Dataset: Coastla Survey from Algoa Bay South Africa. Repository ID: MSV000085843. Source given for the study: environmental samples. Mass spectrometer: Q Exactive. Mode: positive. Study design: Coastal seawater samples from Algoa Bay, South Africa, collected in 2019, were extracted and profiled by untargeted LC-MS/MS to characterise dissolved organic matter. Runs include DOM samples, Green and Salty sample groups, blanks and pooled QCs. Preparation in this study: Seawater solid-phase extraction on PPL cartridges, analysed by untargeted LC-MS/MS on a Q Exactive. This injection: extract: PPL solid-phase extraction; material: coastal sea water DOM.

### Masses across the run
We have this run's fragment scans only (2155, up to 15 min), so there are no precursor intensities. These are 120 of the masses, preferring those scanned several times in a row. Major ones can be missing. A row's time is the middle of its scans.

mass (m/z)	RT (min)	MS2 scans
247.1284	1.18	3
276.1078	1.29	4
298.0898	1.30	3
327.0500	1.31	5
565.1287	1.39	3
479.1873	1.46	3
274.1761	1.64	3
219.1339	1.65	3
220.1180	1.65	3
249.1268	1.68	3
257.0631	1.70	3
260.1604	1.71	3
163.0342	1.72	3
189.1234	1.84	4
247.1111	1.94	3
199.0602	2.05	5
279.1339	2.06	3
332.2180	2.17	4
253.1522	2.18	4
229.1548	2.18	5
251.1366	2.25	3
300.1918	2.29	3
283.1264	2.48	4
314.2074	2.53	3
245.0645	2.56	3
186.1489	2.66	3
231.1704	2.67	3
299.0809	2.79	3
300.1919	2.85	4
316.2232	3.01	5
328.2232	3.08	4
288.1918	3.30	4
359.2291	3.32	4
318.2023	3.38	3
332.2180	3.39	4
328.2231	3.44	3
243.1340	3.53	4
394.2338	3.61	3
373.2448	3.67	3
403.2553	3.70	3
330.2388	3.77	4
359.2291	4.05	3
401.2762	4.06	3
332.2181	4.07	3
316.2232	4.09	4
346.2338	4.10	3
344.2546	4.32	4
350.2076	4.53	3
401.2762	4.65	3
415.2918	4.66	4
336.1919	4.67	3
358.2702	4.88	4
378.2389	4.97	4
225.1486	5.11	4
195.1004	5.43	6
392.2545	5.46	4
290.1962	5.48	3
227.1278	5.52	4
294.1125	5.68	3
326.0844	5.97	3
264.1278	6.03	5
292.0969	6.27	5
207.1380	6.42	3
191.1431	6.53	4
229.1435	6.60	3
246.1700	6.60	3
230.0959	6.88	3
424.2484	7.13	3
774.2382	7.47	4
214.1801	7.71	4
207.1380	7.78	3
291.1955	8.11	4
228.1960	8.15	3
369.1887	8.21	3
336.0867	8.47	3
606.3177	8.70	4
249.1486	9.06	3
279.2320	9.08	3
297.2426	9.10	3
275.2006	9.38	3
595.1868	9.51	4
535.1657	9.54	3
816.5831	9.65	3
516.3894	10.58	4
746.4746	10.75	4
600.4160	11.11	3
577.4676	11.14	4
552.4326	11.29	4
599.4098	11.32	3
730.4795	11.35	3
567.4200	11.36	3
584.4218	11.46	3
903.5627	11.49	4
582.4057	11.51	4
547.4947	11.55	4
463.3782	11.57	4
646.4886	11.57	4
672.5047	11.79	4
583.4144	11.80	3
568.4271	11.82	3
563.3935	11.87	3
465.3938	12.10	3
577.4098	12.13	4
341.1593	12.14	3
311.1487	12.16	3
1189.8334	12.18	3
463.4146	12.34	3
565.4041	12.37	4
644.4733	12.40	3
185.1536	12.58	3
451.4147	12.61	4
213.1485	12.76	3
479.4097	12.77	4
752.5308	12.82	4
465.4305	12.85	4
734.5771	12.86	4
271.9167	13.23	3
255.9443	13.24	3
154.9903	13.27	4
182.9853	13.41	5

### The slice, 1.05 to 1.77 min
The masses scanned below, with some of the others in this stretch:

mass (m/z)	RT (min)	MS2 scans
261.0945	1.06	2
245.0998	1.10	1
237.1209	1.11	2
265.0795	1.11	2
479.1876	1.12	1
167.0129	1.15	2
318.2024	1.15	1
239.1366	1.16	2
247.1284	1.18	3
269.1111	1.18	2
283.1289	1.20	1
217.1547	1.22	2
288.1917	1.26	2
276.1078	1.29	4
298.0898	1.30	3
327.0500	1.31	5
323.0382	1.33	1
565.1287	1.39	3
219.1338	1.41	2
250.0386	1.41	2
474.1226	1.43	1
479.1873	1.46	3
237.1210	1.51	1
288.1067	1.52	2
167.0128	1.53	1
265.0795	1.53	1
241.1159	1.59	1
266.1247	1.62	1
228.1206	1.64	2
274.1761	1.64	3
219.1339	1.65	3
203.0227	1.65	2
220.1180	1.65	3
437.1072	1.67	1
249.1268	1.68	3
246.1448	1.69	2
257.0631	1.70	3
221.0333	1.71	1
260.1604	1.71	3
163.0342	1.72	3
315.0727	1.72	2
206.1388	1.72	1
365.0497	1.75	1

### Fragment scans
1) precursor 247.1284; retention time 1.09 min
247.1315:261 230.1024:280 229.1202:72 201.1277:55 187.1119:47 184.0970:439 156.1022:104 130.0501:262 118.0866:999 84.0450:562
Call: Composition C10H19N2O5+; not identified further. Class: Carboxylic acids and derivatives.
Fragment ions:
84.0450: C4H6NO+ loss of C6H13NO4
118.0866: C5H12NO2+ loss of C5H7NO3
130.0501: C5H8NO3+ loss of C5H11NO2
156.1022: C8H14NO2+ loss of C2H5NO3
184.0970: C9H14NO3+ loss of CH5NO2
230.1024: C10H16NO5+ loss of NH3
247.1315: C10H19N2O5+ precursor

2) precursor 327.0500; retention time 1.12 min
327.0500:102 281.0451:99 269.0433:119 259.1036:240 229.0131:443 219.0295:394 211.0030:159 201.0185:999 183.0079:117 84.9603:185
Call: Reads as metal adduct ion.

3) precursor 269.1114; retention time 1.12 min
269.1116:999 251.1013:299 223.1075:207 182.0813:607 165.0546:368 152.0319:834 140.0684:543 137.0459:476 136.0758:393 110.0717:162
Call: Tentatively gamma-glutamylvaline, CC(C)C(NC(=O)CCC(N)C(=O)O)C(=O)O (C10H18N2O5, [M+Na]+). Another ion of the same compound would help confirm this.
Fragment ions:
136.0758: C8H10NO+
140.0684: C5H11NNaO2+ loss of C5H7NO3
152.0319: C5H7NNaO3+ loss of C5H11NO2
165.0546: C9H9O3+
182.0813: C9H12NO3+
251.1013: C10H16N2NaO4+ loss of H2O
269.1116: C10H18N2NaO5+ precursor

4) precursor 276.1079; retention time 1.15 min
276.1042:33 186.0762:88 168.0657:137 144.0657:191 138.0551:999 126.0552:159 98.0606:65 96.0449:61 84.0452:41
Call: Composition C11H18NO7+; not identified further. Class: Organooxygen compounds.
Fragment ions:
84.0452: C4H6NO+ loss of C7H12O6
96.0449: C5H6NO+ loss of C6H12O6
98.0606: C5H8NO+ loss of C6H10O6
126.0552: C6H8NO2+ loss of C5H10O5
138.0551: C7H8NO2+ loss of C4H10O5
144.0657: C6H10NO3+ loss of C5H8O4
168.0657: C8H10NO3+ loss of C3H8O4
186.0762: C8H12NO4+ loss of C3H6O3

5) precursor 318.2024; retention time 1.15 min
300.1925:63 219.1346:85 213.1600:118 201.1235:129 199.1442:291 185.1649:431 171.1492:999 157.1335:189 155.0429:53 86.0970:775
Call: C14H28N3O5+; most likely C14H27N3O5 as [M+H]+. No structure assigned.
Fragment ions:
86.0970: C5H12N+
157.1335: C8H17N2O+ loss of C6H11NO4
171.1492: C9H19N2O+ loss of C5H9NO4
185.1649: C10H21N2O+ loss of C4H7NO4
199.1442: C10H19N2O2+ loss of C4H9NO3
201.1235: C9H17N2O3+ loss of C5H11NO2
213.1600: C11H21N2O2+ loss of C3H7NO3
219.1346: C9H19N2O4+ loss of C5H9NO
300.1925: C14H26N3O4+ loss of H2O

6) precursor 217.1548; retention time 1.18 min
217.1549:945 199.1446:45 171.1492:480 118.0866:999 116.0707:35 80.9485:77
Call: C10H21N2O3+; most likely C10H20N2O3 as [M+H]+. No structure assigned. Class: Carboxylic acids and derivatives.
Fragment ions:
118.0866: C5H12NO2+ loss of C5H9NO
171.1492: C9H19N2O+ loss of CH2O2
199.1446: C10H19N2O2+ loss of H2O
217.1549: C10H21N2O3+ precursor

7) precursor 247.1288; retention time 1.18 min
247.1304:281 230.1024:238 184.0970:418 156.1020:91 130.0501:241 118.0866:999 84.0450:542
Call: Elutes with scan 3, and together they fit one molecule, C10H18N2O5, as [M+Na]+ there and [M+H]+ here. [M+H]+ of C10H18N2O5, probably gamma-glutamylvaline, CC(C)C(NC(=O)CCC(N)C(=O)O)C(=O)O. Class: Carboxylic acids and derivatives.
Possible structures for C10H18N2O5 [M+H]+ (probability):
72% gamma-glutamylvaline, CC(C)C(NC(=O)CCC(N)C(=O)O)C(=O)O
8% 2-amino-5-[[(1S)-1-carboxybutyl]amino]-5-oxopentanoic acid, CCCC(NC(=O)CCC(N)C(=O)O)C(=O)O
20% other
Fragment ions:
84.0450: C4H6NO+ loss of C6H13NO4
118.0866: C5H12NO2+ from *NC(C(=O)O)C(C)C
130.0501: C5H8NO3+ from *C(=O)CCC(N)C(=O)O
156.1020: C8H14NO2+ loss of C2H5NO3
184.0970: C9H14NO3+ loss of CH5NO2
230.1024: C10H16NO5+ loss of NH3
247.1304: C10H19N2O5+ precursor

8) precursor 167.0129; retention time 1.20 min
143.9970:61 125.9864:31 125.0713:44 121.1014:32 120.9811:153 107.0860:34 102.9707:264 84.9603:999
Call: Reads as inorganic or metal-containing ion.

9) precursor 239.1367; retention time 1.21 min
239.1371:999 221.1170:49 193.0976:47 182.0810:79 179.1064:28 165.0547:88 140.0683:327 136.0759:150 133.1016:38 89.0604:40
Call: Comes out with scan 6, and the two masses fit one molecule, C10H20N2O3, as [M+H]+ there and [M+Na]+ here. The ion is then C10H20N2NaO3+.
Fragment ions:
89.0604: C4H9O2+ loss of C6H11N2NaO
136.0759: C8H10NO+
140.0683: C5H11NNaO2+ loss of C5H9NO
239.1371: C10H20N2NaO3+ precursor

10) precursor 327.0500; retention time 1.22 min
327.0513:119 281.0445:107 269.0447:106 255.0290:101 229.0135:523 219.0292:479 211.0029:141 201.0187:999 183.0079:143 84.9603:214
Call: Reads as metal adduct ion.

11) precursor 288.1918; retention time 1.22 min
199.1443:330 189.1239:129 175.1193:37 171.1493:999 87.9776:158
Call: C13H26N3O4+; most likely C13H25N3O4 as [M+H]+. No structure assigned.
Possible structures for C13H25N3O4 [M+H]+ (probability):
19% Val-Val-Ala, CC(NC(=O)C(NC(=O)C(N)C(C)C)C(C)C)C(=O)O
81% other
Fragment ions:
171.1493: C9H19N2O+ loss of C4H7NO3
189.1239: C8H17N2O3+ loss of C5H9NO
199.1443: C10H19N2O2+ loss of C3H7NO2

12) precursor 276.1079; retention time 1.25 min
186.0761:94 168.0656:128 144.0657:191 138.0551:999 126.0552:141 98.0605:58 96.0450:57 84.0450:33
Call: Composition C11H18NO7+; not identified further. Class: Organooxygen compounds.
Fragment ions:
96.0450: C5H6NO+ loss of C6H12O6
98.0605: C5H8NO+ loss of C6H10O6
126.0552: C6H8NO2+ loss of C5H10O5
138.0551: C7H8NO2+ loss of C4H10O5
144.0657: C6H10NO3+ loss of C5H8O4
168.0656: C8H10NO3+ loss of C3H8O4
186.0761: C8H12NO4+ loss of C3H6O3

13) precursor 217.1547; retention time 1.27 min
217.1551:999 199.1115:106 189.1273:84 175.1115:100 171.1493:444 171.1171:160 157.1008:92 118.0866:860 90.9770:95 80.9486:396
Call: C10H21N2O3+; most likely C10H20N2O3 as [M+H]+. No structure assigned. Class: Carboxylic acids and derivatives.
Fragment ions:
118.0866: C5H12NO2+ loss of C5H9NO
171.1493: C9H19N2O+ loss of CH2O2
217.1551: C10H21N2O3+ precursor

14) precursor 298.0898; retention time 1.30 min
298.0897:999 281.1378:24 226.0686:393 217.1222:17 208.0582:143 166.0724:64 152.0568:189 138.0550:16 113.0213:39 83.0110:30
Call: C11H17NNaO7+; most likely C11H17NO7 as [M+Na]+. No structure assigned.
Possible structures for C11H17NO7 [M+Na]+ (probability):
25% CC(O)=NC1C2OCC(O2)C(O)C1OC(C)C(=O)O
10% CC(=O)NC1C2COC(O2)C(O)C1OC(C)C(=O)O
5% C=CC(=O)OC(C(C=O)NC(C)=O)C(O)C(O)CO
60% other
Fragment ions:
83.0110: C2H4NaO2+
113.0213: C3H6NaO3+ loss of C8H11NO4
138.0550: C7H8NO2+ loss of C4H9NaO5
208.0582: C8H11NNaO4+ loss of C3H6O3
226.0686: C8H13NNaO5+ loss of C3H4O2
298.0897: C11H17NNaO7+ precursor

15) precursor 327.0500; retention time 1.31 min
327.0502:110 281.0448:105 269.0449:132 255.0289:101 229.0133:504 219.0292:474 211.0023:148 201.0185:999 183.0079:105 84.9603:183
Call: Reads as metal adduct ion.

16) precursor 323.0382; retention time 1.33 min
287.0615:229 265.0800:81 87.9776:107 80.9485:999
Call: Reads as inorganic or metal-containing ion.

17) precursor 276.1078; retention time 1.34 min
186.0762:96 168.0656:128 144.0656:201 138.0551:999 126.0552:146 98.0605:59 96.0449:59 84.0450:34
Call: Appears at about the same time as scan 14, and the two masses fit one molecule, C11H17NO7, as [M+Na]+ there and [M+H]+ here. The ion is then C11H18NO7+.
Fragment ions:
96.0449: C5H6NO+ loss of C6H12O6
98.0605: C5H8NO+ loss of C6H10O6
126.0552: C6H8NO2+ loss of C5H10O5
138.0551: C7H8NO2+ loss of C4H10O5
144.0656: C6H10NO3+ loss of C5H8O4
168.0656: C8H10NO3+ loss of C3H8O4
186.0762: C8H12NO4+ loss of C3H6O3

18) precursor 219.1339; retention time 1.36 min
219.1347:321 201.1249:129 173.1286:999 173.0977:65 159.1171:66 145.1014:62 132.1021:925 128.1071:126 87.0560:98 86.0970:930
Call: Tentatively Serylleucine, CC(C)CC(NC(=O)C(N)CO)C(=O)O or a related isomer (C9H18N2O4, [M+H]+). Class: Carboxylic acids and derivatives.
Fragment ions:
86.0970: C5H12N+ loss of C4H7NO4
87.0560: C3H7N2O+ loss of C6H12O3
128.1071: C7H14NO+ loss of C2H5NO3
132.1021: C6H14NO2+ loss of C3H5NO2
173.1286: C8H17N2O2+ loss of CH2O2
219.1347: C9H19N2O4+ precursor

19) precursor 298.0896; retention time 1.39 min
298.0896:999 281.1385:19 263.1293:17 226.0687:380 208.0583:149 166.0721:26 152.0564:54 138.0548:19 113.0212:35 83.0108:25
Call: C11H17NNaO7+; most likely C11H17NO7 as [M+Na]+. No structure assigned.
Possible structures for C11H17NO7 [M+Na]+ (probability):
48% CC(O)=NC1C2OCC(O2)C(O)C1OC(C)C(=O)O
5% CC(=O)NC1C2COC(O2)C(O)C1OC(C)C(=O)O
47% other
Fragment ions:
83.0108: C2H4NaO2+
113.0212: C3H6NaO3+ loss of C8H11NO4
138.0548: C7H8NO2+ loss of C4H9NaO5
152.0564: C4H10NO5+ loss of C7H7NaO2
166.0721: C5H12NO5+ loss of C6H5NaO2
208.0583: C8H11NNaO4+ loss of C3H6O3
226.0687: C8H13NNaO5+ loss of C3H4O2
298.0896: C11H17NNaO7+ precursor

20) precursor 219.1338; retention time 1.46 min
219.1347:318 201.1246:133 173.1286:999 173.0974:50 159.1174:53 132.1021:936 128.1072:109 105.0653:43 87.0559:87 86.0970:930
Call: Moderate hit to Serylleucine, C(C)(C)CC(NC(=O)C(N)CO)C(=O)O; C9H18N2O4 as [M+H]+. The formula is firmer than the structure. Class: Carboxylic acids and derivatives.
Fragment ions:
86.0970: C5H12N+ loss of C4H7NO4
87.0559: C3H7N2O+ loss of C6H12O3
132.1021: C6H14NO2+ loss of C3H5NO2
173.1286: C8H17N2O2+ loss of CH2O2
201.1246: C9H17N2O3+ loss of H2O
219.1347: C9H19N2O4+ precursor

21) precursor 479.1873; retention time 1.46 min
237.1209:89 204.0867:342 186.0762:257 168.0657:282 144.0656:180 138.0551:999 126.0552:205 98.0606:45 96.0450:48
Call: [M+H-H2O]+ of C19H32N2O13; probably (NAG)(NAM)-None, CC(=O)NC1C(OC2C(CO)OC(O)C(NC(C)=O)C2OC(C)C(=O)O)OC(CO)C(O)C1O or a near isomer. Class: Organooxygen compounds.
Possible structures (probability):
48% (NAG)(NAM)-None, CC(=O)NC1C(OC2C(CO)OC(O)C(NC(C)=O)C2OC(C)C(=O)O)OC(CO)C(O)C1O as [M+H-H2O]+
7% (NAG)(anNAM)-None, CC(=O)NC1C(OC2C3COC(O3)C(NC(C)=O)C2OC(C)C(=O)O)OC(CO)C(O)C1O as [M+H]+
7% beta-MurNAc-(1->4)-GlcpNAc, CC(=O)NC1C(O)OC(CO)C(OC2OC(CO)C(O)C(OC(C)C(=O)O)C2NC(C)=O)C1O as [M+H-H2O]+
3% CC(=O)NC1C(OC(=O)C(C)OC2C(O)C(CO)OC(O)C2NC(C)=O)OC(CO)C(O)C1O as [M+H-H2O]+
35% other
Fragment ions:
96.0450: C5H6NO+
98.0606: C5H8NO+
126.0552: C6H8NO2+
138.0551: C7H8NO2+
144.0656: C6H10NO3+
168.0657: C8H10NO3+
186.0762: C8H12NO4+
204.0867: C8H14NO5+

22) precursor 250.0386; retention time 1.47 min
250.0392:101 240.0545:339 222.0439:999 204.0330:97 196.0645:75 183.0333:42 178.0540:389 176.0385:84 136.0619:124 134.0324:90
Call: Reads as calcium adduct ion (CaC10H12NO4+).

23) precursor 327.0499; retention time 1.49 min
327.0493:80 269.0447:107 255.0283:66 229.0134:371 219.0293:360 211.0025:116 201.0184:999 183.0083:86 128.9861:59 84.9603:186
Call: Reads as metal adduct ion.

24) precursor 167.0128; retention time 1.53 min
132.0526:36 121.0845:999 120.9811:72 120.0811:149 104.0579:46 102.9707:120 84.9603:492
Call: Reads as inorganic or metal-containing ion. A better scan would help confirm this.

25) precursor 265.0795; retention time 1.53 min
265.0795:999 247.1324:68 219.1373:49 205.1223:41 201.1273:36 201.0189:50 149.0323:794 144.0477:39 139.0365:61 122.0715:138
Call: Tentatively Thymidine, Cc1cn(C2CC(O)C(CO)O2)c(=O)[nH]c1=O or a related isomer (C10H14N2O5, [M+Na]+). Class: Pyrimidine nucleosides.
Possible structures for C10H14N2O5 [M+Na]+ (probability):
47% Thymidine, Cc1cn(C2CC(O)C(CO)O2)c(=O)[nH]c1=O
53% other
Fragment ions:
139.0365: C5H8NaO3+ loss of C5H6N2O2
149.0323: C5H6N2NaO2+ loss of C5H8O3
265.0795: C10H14N2NaO5+ precursor

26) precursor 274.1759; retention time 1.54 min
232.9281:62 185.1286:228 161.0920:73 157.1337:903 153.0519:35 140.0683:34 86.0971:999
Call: C12H24N3O4+; most likely C12H23N3O4 as [M+H]+. No structure assigned. Class: Polypeptides.
Possible structures for C12H23N3O4 [M+H]+ (probability):
27% Leu-Ala-Ala, CC(C)CC(N)C(=O)NC(C)C(=O)NC(C)C(=O)O
11% Ile-Ala-Ala, CCC(C)C(N)C(=O)NC(C)C(=O)NC(C)C(=O)O
6% Ala-Ile-Ala, CCC(C)C(NC(=O)C(C)N)C(=O)NC(C)C(=O)O
4% Ala-Leu-Ala, CC(C)CC(NC(=O)C(C)N)C(=O)NC(C)C(=O)O
52% other
Fragment ions:
86.0971: C5H12N+ loss of C7H12N2O4
157.1337: C8H17N2O+ loss of C4H7NO3
161.0920: C6H13N2O3+ loss of C6H11NO
185.1286: C9H17N2O2+ loss of C3H7NO2

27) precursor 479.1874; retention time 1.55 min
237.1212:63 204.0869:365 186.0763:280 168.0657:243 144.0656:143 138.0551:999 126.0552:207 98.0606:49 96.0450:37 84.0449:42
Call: [M+H-H2O]+ of C19H32N2O13; probably (NAG)(NAM)-None, CC(=O)NC1C(OC2C(CO)OC(O)C(NC(C)=O)C2OC(C)C(=O)O)OC(CO)C(O)C1O or a near isomer. Class: Organooxygen compounds.
Possible structures (probability):
48% (NAG)(NAM)-None, CC(=O)NC1C(OC2C(CO)OC(O)C(NC(C)=O)C2OC(C)C(=O)O)OC(CO)C(O)C1O as [M+H-H2O]+
7% (NAG)(anNAM)-None, CC(=O)NC1C(OC2C3COC(O3)C(NC(C)=O)C2OC(C)C(=O)O)OC(CO)C(O)C1O as [M+H]+
7% beta-MurNAc-(1->4)-GlcpNAc, CC(=O)NC1C(O)OC(CO)C(OC2OC(CO)C(O)C(OC(C)C(=O)O)C2NC(C)=O)C1O as [M+H-H2O]+
3% CC(=O)NC1C(OC(=O)C(C)OC2C(O)C(CO)OC(O)C2NC(C)=O)OC(CO)C(O)C1O as [M+H-H2O]+
35% other
Fragment ions:
84.0449: C4H6NO+
98.0606: C5H8NO+
126.0552: C6H8NO2+
138.0551: C7H8NO2+
144.0656: C6H10NO3+
168.0657: C8H10NO3+
186.0763: C8H12NO4+
204.0869: C8H14NO5+

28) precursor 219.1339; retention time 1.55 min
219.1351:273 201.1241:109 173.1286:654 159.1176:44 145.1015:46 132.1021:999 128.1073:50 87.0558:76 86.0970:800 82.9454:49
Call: Level 3: C9H18N2O4 | [M+H]+ | Serylleucine or isomer | C(CC(C)C)(NC(=O)C(N)CO)C(=O)O. (Carboxylic acids and derivatives).
Fragment ions:
86.0970: C5H12N+ loss of C4H7NO4
87.0558: C3H7N2O+ loss of C6H12O3
132.1021: C6H14NO2+ loss of C3H5NO2
173.1286: C8H17N2O2+ loss of CH2O2
201.1241: C9H17N2O3+ loss of H2O
219.1351: C9H19N2O4+ precursor

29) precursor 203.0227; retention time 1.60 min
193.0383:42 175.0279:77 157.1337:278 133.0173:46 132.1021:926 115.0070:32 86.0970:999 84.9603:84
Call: Reads as calcium adduct ion (CaC6H11O5+).

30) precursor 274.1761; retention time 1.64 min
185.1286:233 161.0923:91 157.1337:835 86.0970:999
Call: C12H24N3O4+; most likely C12H23N3O4 as [M+H]+. No structure assigned. Class: Polypeptides.
Possible structures for C12H23N3O4 [M+H]+ (probability):
13% Ile-Ala-Ala, CCC(C)C(N)C(=O)NC(C)C(=O)NC(C)C(=O)O
7% Leu-Ala-Ala, CC(C)CC(N)C(=O)NC(C)C(=O)NC(C)C(=O)O
5% Ala-Ile-Ala, CCC(C)C(NC(=O)C(C)N)C(=O)NC(C)C(=O)O
3% Ala-Leu-Ala, CC(C)CC(NC(=O)C(C)N)C(=O)NC(C)C(=O)O
72% other
Fragment ions:
86.0970: C5H12N+ loss of C7H12N2O4
157.1337: C8H17N2O+ loss of C4H7NO3
161.0923: C6H13N2O3+ loss of C6H11NO
185.1286: C9H17N2O2+ loss of C3H7NO2

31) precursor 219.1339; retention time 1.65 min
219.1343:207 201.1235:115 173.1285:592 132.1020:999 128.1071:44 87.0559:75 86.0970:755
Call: Neutral formula C9H18N2O4 ([M+H]+); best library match Serylleucine, SMILES CC(C)CC(NC(=O)C(N)CO)C(=O)O. Isomers are not excluded. Class: Organic acids and derivatives / Carboxylic acids and derivatives.
Fragment ions:
86.0970: C5H12N+ loss of C4H7NO4
87.0559: C3H7N2O+ loss of C6H12O3
132.1020: C6H14NO2+ loss of C3H5NO2
173.1285: C8H17N2O2+ loss of CH2O2
201.1235: C9H17N2O3+ loss of H2O
219.1343: C9H19N2O4+ precursor

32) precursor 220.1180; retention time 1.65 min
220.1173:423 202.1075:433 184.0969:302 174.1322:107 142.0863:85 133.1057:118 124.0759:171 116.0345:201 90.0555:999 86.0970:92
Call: [M+H]+, C9H17NO5, CC(C)(CO)C(O)C(=O)NCCC(=O)O, pantothenic acid [level 2]. Class: Organic oxygen compounds > Organooxygen compounds.
Fragment ions:
86.0970: C5H12N+ loss of C4H6O5
90.0555: C3H8NO2+ loss of C6H10O3
116.0345: C4H6NO3+ from *C(=O)NCCC(=O)O
124.0759: C7H10NO+
142.0863: C7H12NO2+ loss of C2H6O3
184.0969: C9H14NO3+ loss of 2 H2O
202.1075: C9H16NO4+ loss of H2O
220.1173: C9H18NO5+ precursor

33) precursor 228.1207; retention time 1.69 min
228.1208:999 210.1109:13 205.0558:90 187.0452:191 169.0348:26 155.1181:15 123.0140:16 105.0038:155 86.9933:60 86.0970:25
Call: Composition C9H19NNaO4+; not identified further. Another ion of the same compound would help confirm this.

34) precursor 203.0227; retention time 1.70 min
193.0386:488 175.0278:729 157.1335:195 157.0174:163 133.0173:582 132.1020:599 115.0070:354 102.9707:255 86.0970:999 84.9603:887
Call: Reads as calcium adduct ion (CaC6H11O5+).

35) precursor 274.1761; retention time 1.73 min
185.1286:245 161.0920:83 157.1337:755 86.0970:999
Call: C12H24N3O4+; most likely C12H23N3O4 as [M+H]+. No structure assigned. Class: Polypeptides.
Possible structures for C12H23N3O4 [M+H]+ (probability):
13% Ile-Ala-Ala, CCC(C)C(N)C(=O)NC(C)C(=O)NC(C)C(=O)O
7% Leu-Ala-Ala, CC(C)CC(N)C(=O)NC(C)C(=O)NC(C)C(=O)O
5% Ala-Ile-Ala, CCC(C)C(NC(=O)C(C)N)C(=O)NC(C)C(=O)O
3% Ala-Leu-Ala, CC(C)CC(NC(=O)C(C)N)C(=O)NC(C)C(=O)O
72% other
Fragment ions:
86.0970: C5H12N+ loss of C7H12N2O4
157.1337: C8H17N2O+ loss of C4H7NO3
161.0920: C6H13N2O3+ loss of C6H11NO
185.1286: C9H17N2O2+ loss of C3H7NO2

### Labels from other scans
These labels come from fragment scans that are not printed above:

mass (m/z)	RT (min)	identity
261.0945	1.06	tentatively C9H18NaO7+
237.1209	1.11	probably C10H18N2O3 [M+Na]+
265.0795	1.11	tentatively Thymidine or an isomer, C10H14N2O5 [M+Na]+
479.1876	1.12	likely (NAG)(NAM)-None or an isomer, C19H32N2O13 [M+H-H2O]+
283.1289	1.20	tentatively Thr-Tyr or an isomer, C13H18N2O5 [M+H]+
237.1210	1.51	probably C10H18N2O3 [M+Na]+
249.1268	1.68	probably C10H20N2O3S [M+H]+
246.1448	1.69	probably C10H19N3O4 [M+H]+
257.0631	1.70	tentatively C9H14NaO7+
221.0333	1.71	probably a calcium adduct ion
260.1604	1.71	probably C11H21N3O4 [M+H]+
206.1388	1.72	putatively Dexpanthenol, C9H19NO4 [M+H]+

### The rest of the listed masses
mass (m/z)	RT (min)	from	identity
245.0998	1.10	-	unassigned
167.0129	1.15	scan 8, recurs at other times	probably an inorganic or metal-containing ion (perhaps background, or a peak's tail)
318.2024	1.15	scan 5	probably C14H27N3O5 [M+H]+
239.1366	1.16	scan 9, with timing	probably [M+Na]+ of the molecule that gives 217.1547 (C10H20N2O3)
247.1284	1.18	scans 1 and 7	likely gamma-glutamylvaline, C10H18N2O5 [M+H]+
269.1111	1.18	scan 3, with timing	probably [M+Na]+ of the molecule that gives 247.1284 (likely gamma-glutamylvaline)
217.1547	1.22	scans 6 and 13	probably C10H20N2O3 [M+H]+
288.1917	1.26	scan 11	probably C13H25N3O4 [M+H]+
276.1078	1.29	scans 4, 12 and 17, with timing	probably [M+H]+ of the molecule that gives 298.0898 (C11H17NO7)
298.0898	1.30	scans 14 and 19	probably C11H17NO7 [M+Na]+
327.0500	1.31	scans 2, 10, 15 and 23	probably a metal adduct ion
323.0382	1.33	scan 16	probably an inorganic or metal-containing ion
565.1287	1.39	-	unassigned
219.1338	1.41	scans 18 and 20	tentatively Serylleucine or an isomer, C9H18N2O4 [M+H]+
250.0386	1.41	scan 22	probably a calcium adduct ion
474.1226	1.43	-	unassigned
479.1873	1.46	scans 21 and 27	likely (NAG)(NAM)-None or an isomer, C19H32N2O13 [M+H-H2O]+
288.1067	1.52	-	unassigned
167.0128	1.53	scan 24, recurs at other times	probably an inorganic or metal-containing ion (perhaps background, or a peak's tail)
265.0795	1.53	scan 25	tentatively Thymidine or an isomer, C10H14N2O5 [M+Na]+
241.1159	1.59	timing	probably [M+Na]+ of the molecule that gives 219.1339 (putatively Serylleucine or an isomer)
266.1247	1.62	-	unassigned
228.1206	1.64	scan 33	probably C9H19NNaO4+
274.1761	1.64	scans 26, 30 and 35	probably C12H23N3O4 [M+H]+
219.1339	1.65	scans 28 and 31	putatively Serylleucine or an isomer, C9H18N2O4 [M+H]+
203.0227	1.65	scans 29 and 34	probably a calcium adduct ion
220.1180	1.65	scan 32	putatively pantothenic acid, C9H17NO5 [M+H]+
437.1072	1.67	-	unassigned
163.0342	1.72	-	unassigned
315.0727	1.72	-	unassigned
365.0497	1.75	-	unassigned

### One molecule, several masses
- At 1.18 min, 2 masses probably come from one molecule, likely gamma-glutamylvaline (C10H18N2O5): 247.1284 [M+H]+ and 269.1111 [M+Na]+.
- At 1.22 min, 2 masses probably come from one molecule, C10H20N2O3: 217.1547 [M+H]+ and 239.1366 [M+Na]+.
- At 1.30 min, 2 masses probably come from one molecule, C11H17NO7: 298.0898 [M+Na]+ and 276.1078 [M+H]+.
- At 1.65 min, 2 masses probably come from one molecule, putatively Serylleucine or an isomer (C9H18N2O4): 219.1339 [M+H]+ and 241.1159 [M+Na]+.